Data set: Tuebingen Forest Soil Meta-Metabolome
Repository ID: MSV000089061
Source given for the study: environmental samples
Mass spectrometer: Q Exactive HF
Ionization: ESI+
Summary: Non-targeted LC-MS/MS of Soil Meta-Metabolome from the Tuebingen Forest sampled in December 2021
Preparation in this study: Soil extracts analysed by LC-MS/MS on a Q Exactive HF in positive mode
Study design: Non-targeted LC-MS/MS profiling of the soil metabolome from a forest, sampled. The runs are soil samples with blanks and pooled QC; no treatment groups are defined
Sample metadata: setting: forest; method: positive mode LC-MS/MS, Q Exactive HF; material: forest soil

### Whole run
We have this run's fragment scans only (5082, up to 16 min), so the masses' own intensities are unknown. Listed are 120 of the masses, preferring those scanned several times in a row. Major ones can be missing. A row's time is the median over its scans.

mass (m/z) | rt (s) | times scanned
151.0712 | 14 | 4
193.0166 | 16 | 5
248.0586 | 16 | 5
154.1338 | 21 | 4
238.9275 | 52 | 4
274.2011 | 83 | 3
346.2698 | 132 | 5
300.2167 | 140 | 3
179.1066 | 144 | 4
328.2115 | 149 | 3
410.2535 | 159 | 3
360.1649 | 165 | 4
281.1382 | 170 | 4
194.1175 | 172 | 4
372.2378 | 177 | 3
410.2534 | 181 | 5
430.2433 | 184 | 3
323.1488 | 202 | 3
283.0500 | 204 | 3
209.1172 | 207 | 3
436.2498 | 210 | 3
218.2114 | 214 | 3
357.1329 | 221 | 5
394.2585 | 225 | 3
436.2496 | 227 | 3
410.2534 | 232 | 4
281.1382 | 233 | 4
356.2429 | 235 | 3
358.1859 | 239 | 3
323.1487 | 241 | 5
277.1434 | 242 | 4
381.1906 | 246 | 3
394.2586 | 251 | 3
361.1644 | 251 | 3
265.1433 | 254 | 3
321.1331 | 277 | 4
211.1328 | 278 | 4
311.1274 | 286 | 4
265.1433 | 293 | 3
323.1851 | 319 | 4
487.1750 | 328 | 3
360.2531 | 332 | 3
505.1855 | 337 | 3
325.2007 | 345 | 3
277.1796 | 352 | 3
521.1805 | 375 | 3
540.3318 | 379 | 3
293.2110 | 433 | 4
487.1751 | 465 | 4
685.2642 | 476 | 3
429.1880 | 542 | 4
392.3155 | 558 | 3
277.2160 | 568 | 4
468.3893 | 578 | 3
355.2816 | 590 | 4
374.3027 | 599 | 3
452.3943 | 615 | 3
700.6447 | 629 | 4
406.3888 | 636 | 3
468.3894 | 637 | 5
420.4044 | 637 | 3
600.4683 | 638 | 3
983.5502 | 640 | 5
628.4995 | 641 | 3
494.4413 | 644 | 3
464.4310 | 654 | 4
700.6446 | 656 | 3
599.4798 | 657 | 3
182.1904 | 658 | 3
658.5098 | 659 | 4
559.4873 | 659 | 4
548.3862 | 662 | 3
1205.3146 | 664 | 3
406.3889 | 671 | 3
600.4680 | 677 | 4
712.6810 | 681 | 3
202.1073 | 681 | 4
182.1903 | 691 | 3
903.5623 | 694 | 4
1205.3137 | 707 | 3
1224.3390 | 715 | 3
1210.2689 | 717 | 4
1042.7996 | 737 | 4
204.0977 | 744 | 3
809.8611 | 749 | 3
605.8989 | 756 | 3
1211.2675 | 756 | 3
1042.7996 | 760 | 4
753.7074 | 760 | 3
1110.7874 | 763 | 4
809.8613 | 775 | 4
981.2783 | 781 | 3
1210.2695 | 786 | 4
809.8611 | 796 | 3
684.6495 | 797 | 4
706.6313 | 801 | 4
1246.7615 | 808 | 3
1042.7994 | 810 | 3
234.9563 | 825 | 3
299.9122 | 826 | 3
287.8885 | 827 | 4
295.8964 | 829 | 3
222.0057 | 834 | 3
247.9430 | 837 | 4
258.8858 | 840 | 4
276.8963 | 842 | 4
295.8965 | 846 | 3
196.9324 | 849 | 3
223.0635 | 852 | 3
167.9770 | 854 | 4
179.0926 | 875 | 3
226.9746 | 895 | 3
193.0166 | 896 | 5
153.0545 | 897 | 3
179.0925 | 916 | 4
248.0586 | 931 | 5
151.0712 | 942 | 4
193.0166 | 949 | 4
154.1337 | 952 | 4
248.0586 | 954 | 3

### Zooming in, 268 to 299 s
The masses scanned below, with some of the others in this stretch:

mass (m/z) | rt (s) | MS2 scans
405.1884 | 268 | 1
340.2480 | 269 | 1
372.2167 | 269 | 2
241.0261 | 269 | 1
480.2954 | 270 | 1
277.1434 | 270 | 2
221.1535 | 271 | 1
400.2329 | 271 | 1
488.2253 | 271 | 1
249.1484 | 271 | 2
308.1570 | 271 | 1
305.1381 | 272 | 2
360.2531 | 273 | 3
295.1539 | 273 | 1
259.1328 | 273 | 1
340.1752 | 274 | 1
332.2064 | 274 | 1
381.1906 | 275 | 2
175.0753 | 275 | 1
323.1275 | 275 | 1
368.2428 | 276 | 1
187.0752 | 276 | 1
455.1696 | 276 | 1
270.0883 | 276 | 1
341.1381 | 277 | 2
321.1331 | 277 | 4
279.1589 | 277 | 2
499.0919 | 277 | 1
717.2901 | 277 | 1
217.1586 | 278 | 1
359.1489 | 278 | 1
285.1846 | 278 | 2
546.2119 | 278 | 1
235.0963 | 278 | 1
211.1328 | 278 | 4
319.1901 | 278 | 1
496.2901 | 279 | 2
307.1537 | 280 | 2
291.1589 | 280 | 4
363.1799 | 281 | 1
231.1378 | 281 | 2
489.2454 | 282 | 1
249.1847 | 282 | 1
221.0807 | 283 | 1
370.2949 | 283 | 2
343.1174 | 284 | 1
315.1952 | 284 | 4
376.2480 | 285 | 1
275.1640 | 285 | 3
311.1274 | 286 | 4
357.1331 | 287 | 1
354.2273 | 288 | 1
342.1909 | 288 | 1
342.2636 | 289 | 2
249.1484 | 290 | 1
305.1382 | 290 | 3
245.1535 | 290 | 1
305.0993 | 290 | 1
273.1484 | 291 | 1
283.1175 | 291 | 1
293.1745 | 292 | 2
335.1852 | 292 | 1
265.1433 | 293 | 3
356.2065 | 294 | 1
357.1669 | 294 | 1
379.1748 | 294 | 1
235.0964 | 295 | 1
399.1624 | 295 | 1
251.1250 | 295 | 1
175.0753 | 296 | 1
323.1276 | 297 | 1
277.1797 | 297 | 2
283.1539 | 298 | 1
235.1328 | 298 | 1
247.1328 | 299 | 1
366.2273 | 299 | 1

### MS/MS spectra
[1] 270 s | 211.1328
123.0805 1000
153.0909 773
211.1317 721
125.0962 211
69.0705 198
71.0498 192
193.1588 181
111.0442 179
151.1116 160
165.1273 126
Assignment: Ion formula C12H19O3+; adduct and structure open.
Fragment ions:
- 69.0705: C5H9+
- 71.0498: C4H7O+
- 111.0442: C6H7O2+
- 123.0805: C8H11O+ loss of C4H8O2
- 125.0962: C8H13O+ loss of C4H6O2
- 151.1116: C10H15O+ loss of C2H4O2
- 153.0909: C9H13O2+ loss of C3H6O
- 165.1273: C11H17O+ loss of CH2O2
- 211.1317: C12H19O3+ precursor

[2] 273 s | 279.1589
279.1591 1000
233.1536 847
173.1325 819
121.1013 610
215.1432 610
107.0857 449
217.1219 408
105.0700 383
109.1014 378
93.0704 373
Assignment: Likely formula C16H22O4 ([M+H]+, ion C16H23O4+).
Fragment ions:
- 93.0704: C7H9+
- 105.0700: C8H9+
- 107.0857: C8H11+
- 109.1014: C8H13+
- 173.1325: C13H17+
- 215.1432: C15H19O+ loss of CH2O2 + H2O
- 217.1219: C14H17O2+ loss of C2H6O2
- 233.1536: C15H21O2+ loss of CH2O2
- 279.1591: C16H23O4+ precursor

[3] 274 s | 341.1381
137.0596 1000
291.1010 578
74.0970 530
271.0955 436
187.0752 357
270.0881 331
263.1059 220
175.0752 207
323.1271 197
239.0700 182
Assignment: Ion formula C20H21O5+; adduct and structure open. Possibly formed in the source.
Fragment ions:
- 137.0596: C8H9O2+
- 175.0752: C11H11O2+
- 187.0752: C12H11O2+
- 239.0700: C15H11O3+

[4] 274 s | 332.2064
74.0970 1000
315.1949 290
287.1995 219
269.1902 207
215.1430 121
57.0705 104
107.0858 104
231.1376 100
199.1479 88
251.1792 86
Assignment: Best ion formula, uncertain: C16H30NO6+. Another ion of the same compound would help confirm this.
Fragment ions:
- 57.0705: C4H9+
- 74.0970: C4H12N+
- 107.0858: C8H11+
- 199.1479: C15H19+
- 215.1430: C15H19O+
- 231.1376: C15H19O2+

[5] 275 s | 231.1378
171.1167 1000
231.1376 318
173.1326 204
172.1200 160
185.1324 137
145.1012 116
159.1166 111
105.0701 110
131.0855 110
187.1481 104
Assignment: Ion formula C15H19O2+; adduct and structure open.
Fragment ions:
- 105.0701: C8H9+
- 171.1167: C13H15+ loss of C2H4O2
- 173.1326: C13H17+ loss of C2H2O2
- 185.1324: C14H17+ loss of CH2O2
- 187.1481: C14H19+ loss of CO2
- 231.1376: C15H19O2+ precursor

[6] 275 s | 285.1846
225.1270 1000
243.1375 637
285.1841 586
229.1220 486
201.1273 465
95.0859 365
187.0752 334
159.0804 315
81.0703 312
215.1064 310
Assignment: Ion formula C19H25O2+; adduct and structure open.
Fragment ions:
- 81.0703: C6H9+
- 95.0859: C7H11+
- 159.0804: C11H11O+
- 187.0752: C12H11O2+ loss of C7H14
- 201.1273: C14H17O+ loss of C5H8O
- 215.1064: C14H15O2+ loss of C5H10
- 225.1270: C16H17O+ loss of C3H8O
- 229.1220: C15H17O2+ loss of C4H8
- 243.1375: C16H19O2+ loss of C3H6
- 285.1841: C19H25O2+ precursor

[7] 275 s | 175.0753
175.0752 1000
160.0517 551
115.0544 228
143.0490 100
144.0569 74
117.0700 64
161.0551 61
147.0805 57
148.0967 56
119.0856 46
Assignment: Ion formula C11H11O2+; adduct and structure open.
Fragment ions:
- 115.0544: C9H7+ loss of C2H4O2
- 117.0700: C9H9+ loss of C2H2O2
- 119.0856: C9H11+ loss of C2O2
- 143.0490: C10H7O+ loss of CH4O
- 144.0569: C10H8O+•
- 160.0517: C10H8O2+•
- 175.0752: C11H11O2+ precursor

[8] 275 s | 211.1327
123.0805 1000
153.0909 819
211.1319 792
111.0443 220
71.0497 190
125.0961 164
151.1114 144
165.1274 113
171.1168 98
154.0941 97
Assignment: Ion formula C12H19O3+; adduct and structure open.
Fragment ions:
- 71.0497: C4H7O+
- 111.0443: C6H7O2+
- 123.0805: C8H11O+ loss of C4H8O2
- 125.0961: C8H13O+ loss of C4H6O2
- 151.1114: C10H15O+ loss of C2H4O2
- 153.0909: C9H13O2+ loss of C3H6O
- 165.1274: C11H17O+ loss of CH2O2
- 211.1319: C12H19O3+ precursor

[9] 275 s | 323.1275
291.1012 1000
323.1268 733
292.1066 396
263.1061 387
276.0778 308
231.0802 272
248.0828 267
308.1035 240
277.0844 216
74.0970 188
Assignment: Ion formula C20H19O4+; adduct and structure open.
Fragment ions:
- 231.0802: C17H11O+ loss of C3H8O3
- 248.0828: C17H12O2+•
- 263.1061: C18H15O2+ loss of C2H4O2
- 276.0778: C18H12O3+•
- 291.1012: C19H15O3+ loss of CH4O
- 323.1268: C20H19O4+ precursor

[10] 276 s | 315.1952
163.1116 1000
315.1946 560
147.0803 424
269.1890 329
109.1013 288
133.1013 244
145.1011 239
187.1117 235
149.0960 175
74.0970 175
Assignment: Ion formula C20H27O3+; adduct and structure open.
Fragment ions:
- 109.1013: C8H13+
- 163.1116: C11H15O+
- 187.1117: C13H15O+
- 315.1946: C20H27O3+ precursor

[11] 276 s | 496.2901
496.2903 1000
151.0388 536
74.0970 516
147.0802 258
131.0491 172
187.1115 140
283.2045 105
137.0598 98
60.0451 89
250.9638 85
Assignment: Best ion formula, uncertain: C26H42NO8+.
Fragment ions:
- 60.0451: C2H6NO+
- 74.0970: C4H12N+
- 131.0491: C9H7O+
- 137.0598: C8H9O2+
- 151.0388: C8H7O3+
- 187.1115: C13H15O+
- 496.2903: C26H42NO8+ precursor

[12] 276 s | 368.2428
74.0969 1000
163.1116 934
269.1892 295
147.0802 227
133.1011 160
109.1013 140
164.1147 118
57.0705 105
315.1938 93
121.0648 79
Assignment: Ion formula C20H34NO5+; adduct and structure open.
Fragment ions:
- 57.0705: C4H9+
- 109.1013: C8H13+
- 121.0648: C8H9O+
- 163.1116: C11H15O+

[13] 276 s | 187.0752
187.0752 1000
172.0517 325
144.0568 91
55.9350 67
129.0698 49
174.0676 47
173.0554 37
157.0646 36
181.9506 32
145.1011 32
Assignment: Ion formula C12H11O2+; adduct and structure open.
Fragment ions:
- 129.0698: C10H9+ loss of C2H2O2
- 144.0568: C10H8O+•
- 157.0646: C11H9O+ loss of CH2O
- 172.0517: C11H8O2+•
- 174.0676: C11H10O2+•
- 187.0752: C12H11O2+ precursor

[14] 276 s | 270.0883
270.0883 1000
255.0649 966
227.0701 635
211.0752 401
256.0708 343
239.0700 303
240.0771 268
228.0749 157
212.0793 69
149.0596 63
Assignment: Likely formula C14H11N3O3 ([M+H]+, ion C14H12N3O3+).
Fragment ions:
- 149.0596: C9H9O2+
- 239.0700: C13H9N3O2+•
- 240.0771: C13H10N3O2+ loss of CH2O
- 255.0649: C13H9N3O3+•
- 270.0883: C14H12N3O3+ precursor

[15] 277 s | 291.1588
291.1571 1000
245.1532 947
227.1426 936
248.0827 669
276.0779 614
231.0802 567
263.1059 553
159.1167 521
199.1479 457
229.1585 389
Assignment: Ion formula C17H23O4+; adduct and structure open.
Fragment ions:
- 199.1479: C15H19+ loss of C2H4O4
- 227.1426: C16H19O+ loss of CH2O2 + H2O
- 229.1585: C16H21O+ loss of CH2O3
- 245.1532: C16H21O2+ loss of CH2O2
- 291.1571: C17H23O4+ precursor

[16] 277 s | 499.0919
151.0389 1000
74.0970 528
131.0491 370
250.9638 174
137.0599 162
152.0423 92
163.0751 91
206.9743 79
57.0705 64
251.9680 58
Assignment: By mass alone: 151.0389 C8H7O3+, 137.0599 C8H9O2+, 74.0970 C4H12N+.

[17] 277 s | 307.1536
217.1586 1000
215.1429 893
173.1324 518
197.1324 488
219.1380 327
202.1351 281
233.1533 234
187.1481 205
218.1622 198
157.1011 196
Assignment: Likely formula C17H22O5 ([M+H]+, ion C17H23O5+).
Structure candidates for C17H22O5 [M+H]+, most likely first:
- Tenulin, CC1CC2OC(=O)C3(C)C2C(OC3(C)O)C2(C)C(=O)C=CC12 (0.24)
- CC1CCC23C4C(=O)OC2(C1)OC1OC(=O)C4C1(C)C3(C)C (0.08)
- CC12C(=O)OC3CC4C(=O)CCCC4C4(CCC1(O)OC4)C32 (0.05)
- not listed (0.63)
Fragment ions:
- 157.1011: C12H13+
- 173.1324: C13H17+
- 187.1481: C14H19+
- 197.1324: C15H17+
- 202.1351: C14H18O+•
- 215.1429: C15H19O+ loss of C2H4O4
- 217.1586: C15H21O+ loss of C2H2O4
- 219.1380: C14H19O2+ loss of C3H4O3
- 233.1533: C15H21O2+ loss of C2H2O3

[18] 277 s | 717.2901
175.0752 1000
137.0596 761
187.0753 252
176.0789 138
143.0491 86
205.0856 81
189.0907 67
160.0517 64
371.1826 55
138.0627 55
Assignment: Ion formula C40H45O12+; adduct and structure open.
Fragment ions:
- 137.0596: C8H9O2+
- 143.0491: C10H7O+
- 175.0752: C11H11O2+
- 187.0753: C12H11O2+
- 189.0907: C12H13O2+
- 205.0856: C12H13O3+

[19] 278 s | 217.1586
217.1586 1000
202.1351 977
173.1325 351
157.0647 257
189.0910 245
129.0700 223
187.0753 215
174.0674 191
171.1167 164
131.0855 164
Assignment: Ion formula C15H21O+; adduct and structure open.
Fragment ions:
- 129.0700: C10H9+ loss of C5H12O
- 171.1167: C13H15+ loss of C2H6O
- 173.1325: C13H17+ loss of C2H4O
- 202.1351: C14H18O+•
- 217.1586: C15H21O+ precursor

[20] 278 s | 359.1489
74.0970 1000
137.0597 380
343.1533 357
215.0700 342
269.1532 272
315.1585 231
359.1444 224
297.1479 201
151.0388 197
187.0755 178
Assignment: Best ion formula, uncertain: C20H23O6+.
Fragment ions:
- 137.0597: C8H9O2+
- 151.0388: C8H7O3+
- 187.0755: C12H11O2+
- 215.0700: C13H11O3+
- 269.1532: C18H21O2+ loss of C2H2O4

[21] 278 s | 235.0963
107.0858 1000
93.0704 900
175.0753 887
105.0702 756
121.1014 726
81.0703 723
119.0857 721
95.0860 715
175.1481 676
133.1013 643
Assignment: Ion formula C13H15O4+; adduct and structure open.
Fragment ions:
- 81.0703: C6H9+
- 93.0704: C7H9+
- 95.0860: C7H11+
- 105.0702: C8H9+
- 107.0858: C8H11+
- 119.0857: C9H11+
- 175.0753: C11H11O2+ loss of C2H4O2

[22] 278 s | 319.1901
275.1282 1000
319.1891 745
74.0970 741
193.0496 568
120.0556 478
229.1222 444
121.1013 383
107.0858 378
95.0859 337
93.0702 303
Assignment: Ion formula C19H27O4+; adduct and structure open.
Fragment ions:
- 93.0702: C7H9+
- 95.0859: C7H11+
- 107.0858: C8H11+
- 193.0496: C10H9O4+
- 229.1222: C15H17O2+ loss of C4H10O2
- 275.1282: C16H19O4+ loss of C3H8
- 319.1891: C19H27O4+ precursor

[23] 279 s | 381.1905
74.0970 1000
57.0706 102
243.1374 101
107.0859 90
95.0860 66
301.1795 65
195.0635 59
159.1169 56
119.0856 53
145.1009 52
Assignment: Likely formula C20H28O7 ([M+H]+, ion C20H29O7+). Much of the strong signal is not assigned to this ion.

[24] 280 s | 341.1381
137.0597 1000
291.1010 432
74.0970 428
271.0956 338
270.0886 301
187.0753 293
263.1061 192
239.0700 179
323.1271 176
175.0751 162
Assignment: Ion formula C20H21O5+; adduct and structure open. Possibly formed in the source.
Fragment ions:
- 137.0597: C8H9O2+
- 175.0751: C11H11O2+
- 187.0753: C12H11O2+
- 239.0700: C15H11O3+
- 270.0886: C16H14O4+•

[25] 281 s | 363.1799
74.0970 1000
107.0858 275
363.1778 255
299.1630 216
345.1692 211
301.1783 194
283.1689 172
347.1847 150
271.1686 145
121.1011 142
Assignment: Ion formula C20H27O6+; adduct and structure open.

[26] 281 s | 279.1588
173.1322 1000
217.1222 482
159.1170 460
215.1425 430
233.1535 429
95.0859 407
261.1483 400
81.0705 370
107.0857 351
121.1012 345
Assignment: Likely formula C16H22O4 ([M+H]+, ion C16H23O4+).
Fragment ions:
- 81.0705: C6H9+
- 95.0859: C7H11+
- 107.0857: C8H11+
- 173.1322: C13H17+
- 215.1425: C15H19O+ loss of CH2O2 + H2O
- 217.1222: C14H17O2+ loss of C2H6O2
- 233.1535: C15H21O2+ loss of CH2O2
- 261.1483: C16H21O3+ loss of H2O

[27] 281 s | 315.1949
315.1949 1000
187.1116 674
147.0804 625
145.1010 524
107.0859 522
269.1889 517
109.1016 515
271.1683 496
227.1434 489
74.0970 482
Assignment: Ion formula C20H27O3+; adduct and structure open.
Fragment ions:
- 107.0859: C8H11+
- 109.1016: C8H13+
- 187.1116: C13H15O+
- 227.1434: C16H19O+ loss of C4H8O2
- 315.1949: C20H27O3+ precursor

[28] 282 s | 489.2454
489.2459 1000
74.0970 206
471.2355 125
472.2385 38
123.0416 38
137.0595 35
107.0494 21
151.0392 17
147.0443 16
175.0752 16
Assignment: Best ion formula, uncertain: C25H38NaO8+.

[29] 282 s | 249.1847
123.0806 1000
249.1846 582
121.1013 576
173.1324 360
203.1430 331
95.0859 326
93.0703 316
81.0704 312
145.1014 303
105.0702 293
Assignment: Likely formula C16H24O2 ([M+H]+, ion C16H25O2+).
Fragment ions:
- 81.0704: C6H9+
- 93.0703: C7H9+
- 95.0859: C7H11+
- 105.0702: C8H9+
- 123.0806: C8H11O+
- 173.1324: C13H17+ loss of C3H8O2
- 203.1430: C14H19O+ loss of C2H6O
- 249.1846: C16H25O2+ precursor

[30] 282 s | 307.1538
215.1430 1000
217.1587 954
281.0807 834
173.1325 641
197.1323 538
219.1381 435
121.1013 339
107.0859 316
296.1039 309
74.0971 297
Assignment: Likely formula C17H22O5 ([M+H]+, ion C17H23O5+).
Structure candidates for C17H22O5 [M+H]+, most likely first:
- Tenulin, CC1CC2OC(=O)C3(C)C2C(OC3(C)O)C2(C)C(=O)C=CC12 (0.24)
- CC1CCC23C4C(=O)OC2(C1)OC1OC(=O)C4C1(C)C3(C)C (0.08)
- CC12C(=O)OC3CC4C(=O)CCCC4C4(CCC1(O)OC4)C32 (0.05)
- not listed (0.63)
Fragment ions:
- 107.0859: C8H11+
- 173.1325: C13H17+
- 197.1323: C15H17+
- 215.1430: C15H19O+ loss of C2H4O4
- 217.1587: C15H21O+ loss of C2H2O4
- 219.1381: C14H19O2+ loss of C3H4O3

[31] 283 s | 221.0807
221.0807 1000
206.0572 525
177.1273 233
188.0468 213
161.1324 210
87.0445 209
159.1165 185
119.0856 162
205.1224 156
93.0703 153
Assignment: Likely formula C12H12O4 ([M+H]+, ion C12H13O4+).
Structure candidates for C12H12O4 [M+H]+, most likely first:
- 7,8-dimethoxy-3-methylisochromen-1-one, COc1ccc2cc(C)oc(=O)c2c1OC (0.10)
- not listed (0.90)
Fragment ions:
- 87.0445: C4H7O2+
- 93.0703: C7H9+
- 119.0856: C9H11+
- 188.0468: C11H8O3+•
- 206.0572: C11H10O4+•
- 221.0807: C12H13O4+ precursor

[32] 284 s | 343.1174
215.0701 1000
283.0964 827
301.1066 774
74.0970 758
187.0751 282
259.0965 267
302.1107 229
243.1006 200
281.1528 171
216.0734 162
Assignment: Ion formula C19H19O6+; adduct and structure open.
Fragment ions:
- 187.0751: C12H11O2+
- 215.0701: C13H11O3+
- 259.0965: C15H15O4+ loss of C4H4O2
- 283.0964: C17H15O4+ loss of C2H4O2
- 301.1066: C17H17O5+ loss of C2H2O

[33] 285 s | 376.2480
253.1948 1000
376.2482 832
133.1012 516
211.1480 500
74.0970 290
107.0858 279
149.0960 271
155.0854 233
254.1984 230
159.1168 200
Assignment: Ion formula C22H34NO4+; adduct and structure open.
Fragment ions:
- 107.0858: C8H11+
- 155.0854: C12H11+
- 211.1480: C16H19+
- 253.1948: C19H25+
- 376.2482: C22H34NO4+ precursor

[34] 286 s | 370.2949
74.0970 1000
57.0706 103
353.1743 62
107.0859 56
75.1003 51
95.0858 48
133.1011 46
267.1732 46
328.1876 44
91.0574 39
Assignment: Ion formula C21H40NO4+; adduct and structure open.
Fragment ions:
- 57.0706: C4H9+
- 95.0858: C7H11+
- 107.0859: C8H11+

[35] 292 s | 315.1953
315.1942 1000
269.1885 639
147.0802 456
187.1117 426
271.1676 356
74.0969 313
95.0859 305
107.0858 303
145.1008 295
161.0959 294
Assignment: Ion formula C20H27O3+; adduct and structure open.
Fragment ions:
- 95.0859: C7H11+
- 107.0858: C8H11+
- 161.0959: C11H13O+
- 187.1117: C13H15O+
- 315.1942: C20H27O3+ precursor

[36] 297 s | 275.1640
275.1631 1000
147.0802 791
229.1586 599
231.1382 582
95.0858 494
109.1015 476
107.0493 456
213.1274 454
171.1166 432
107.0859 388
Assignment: Ion formula C17H23O3+; adduct and structure open.
Fragment ions:
- 95.0858: C7H11+
- 107.0493: C7H7O+
- 107.0859: C8H11+
- 109.1015: C8H13+
- 171.1166: C13H15+
- 213.1274: C15H17O+ loss of C2H6O2
- 229.1586: C16H21O+ loss of CH2O2
- 231.1382: C15H19O2+ loss of C2H4O
- 275.1631: C17H23O3+ precursor

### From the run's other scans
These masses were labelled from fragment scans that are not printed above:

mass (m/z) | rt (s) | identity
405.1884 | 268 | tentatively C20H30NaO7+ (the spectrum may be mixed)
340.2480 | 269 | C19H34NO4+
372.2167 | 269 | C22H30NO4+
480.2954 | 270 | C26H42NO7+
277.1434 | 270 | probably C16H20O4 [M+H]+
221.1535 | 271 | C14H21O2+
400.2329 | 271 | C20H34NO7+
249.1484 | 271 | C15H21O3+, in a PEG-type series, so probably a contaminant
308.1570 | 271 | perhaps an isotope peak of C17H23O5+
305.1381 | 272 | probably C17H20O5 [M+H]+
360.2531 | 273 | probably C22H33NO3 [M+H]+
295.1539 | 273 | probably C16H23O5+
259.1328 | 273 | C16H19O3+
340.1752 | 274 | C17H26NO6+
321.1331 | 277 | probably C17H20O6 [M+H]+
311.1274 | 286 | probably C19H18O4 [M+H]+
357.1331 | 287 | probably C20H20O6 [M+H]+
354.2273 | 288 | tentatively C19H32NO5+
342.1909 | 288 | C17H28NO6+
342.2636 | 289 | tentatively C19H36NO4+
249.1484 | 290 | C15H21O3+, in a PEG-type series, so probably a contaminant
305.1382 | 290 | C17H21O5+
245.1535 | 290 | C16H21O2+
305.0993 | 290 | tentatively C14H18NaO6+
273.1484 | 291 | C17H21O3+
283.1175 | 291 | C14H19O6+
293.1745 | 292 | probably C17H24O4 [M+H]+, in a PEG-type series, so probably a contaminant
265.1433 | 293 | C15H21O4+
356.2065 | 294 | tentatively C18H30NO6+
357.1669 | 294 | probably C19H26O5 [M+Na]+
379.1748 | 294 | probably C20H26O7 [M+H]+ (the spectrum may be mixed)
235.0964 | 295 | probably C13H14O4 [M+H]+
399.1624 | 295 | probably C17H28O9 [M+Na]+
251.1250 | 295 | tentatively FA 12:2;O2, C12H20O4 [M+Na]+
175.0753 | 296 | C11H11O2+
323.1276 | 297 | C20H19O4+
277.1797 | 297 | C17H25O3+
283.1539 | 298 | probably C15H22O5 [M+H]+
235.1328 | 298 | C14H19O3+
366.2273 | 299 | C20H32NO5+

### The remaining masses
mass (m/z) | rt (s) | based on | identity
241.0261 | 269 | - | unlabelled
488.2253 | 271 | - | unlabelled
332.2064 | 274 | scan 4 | tentatively C16H30NO6+
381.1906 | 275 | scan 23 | probably C20H28O7 [M+H]+ (the spectrum may be mixed)
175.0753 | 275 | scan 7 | C11H11O2+
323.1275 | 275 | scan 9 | C20H19O4+
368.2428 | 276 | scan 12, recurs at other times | C20H34NO5+ (perhaps background, or a peak's tail)
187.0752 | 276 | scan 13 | C12H11O2+
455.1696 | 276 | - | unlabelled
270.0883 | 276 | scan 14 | probably C14H11N3O3 [M+H]+
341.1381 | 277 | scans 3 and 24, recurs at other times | C20H21O5+ (perhaps background, or a peak's tail)
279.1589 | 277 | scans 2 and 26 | probably C16H22O4 [M+H]+
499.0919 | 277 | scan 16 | unlabelled
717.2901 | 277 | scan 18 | C40H45O12+
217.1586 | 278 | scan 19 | C15H21O+
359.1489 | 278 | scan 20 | tentatively C20H23O6+
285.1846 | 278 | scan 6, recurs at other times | C19H25O2+ (perhaps background, or a peak's tail)
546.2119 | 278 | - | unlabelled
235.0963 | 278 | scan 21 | C13H15O4+
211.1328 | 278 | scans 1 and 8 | C12H19O3+
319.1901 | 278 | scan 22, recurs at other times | C19H27O4+ (perhaps background, or a peak's tail)
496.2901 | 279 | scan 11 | tentatively C26H42NO8+
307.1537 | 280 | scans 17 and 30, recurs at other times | probably C17H22O5 [M+H]+ (perhaps background, or a peak's tail)
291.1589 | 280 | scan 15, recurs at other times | C17H23O4+ (perhaps background, or a peak's tail)
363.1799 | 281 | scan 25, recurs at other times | probably C20H27O6+ (perhaps background, or a peak's tail)
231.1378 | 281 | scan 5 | C15H19O2+
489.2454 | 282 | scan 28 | tentatively C25H38NaO8+
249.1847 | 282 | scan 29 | probably C16H24O2 [M+H]+
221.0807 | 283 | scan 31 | probably C12H12O4 [M+H]+
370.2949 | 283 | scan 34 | C21H40NO4+
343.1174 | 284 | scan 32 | C19H19O6+
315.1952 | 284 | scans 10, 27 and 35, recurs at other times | C20H27O3+ (perhaps background, or a peak's tail)
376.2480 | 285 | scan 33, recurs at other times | C22H34NO4+ (perhaps background, or a peak's tail)
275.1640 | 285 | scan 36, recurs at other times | C17H23O3+ (perhaps background, or a peak's tail)
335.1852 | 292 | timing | probably [M+H]+ of the molecule that gives 357.1669 (C19H26O5)
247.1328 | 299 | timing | probably [M+H-2H2O]+ of the molecule that gives 283.1539 (C15H22O5)

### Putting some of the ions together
- At 294 s, 2 masses probably come from one molecule, C19H26O5: 357.1669 [M+Na]+ and 335.1852 [M+H]+.
- At 298 s, 2 masses probably come from one molecule, C15H22O5: 283.1539 [M+H]+ and 247.1328 [M+H-2H2O]+.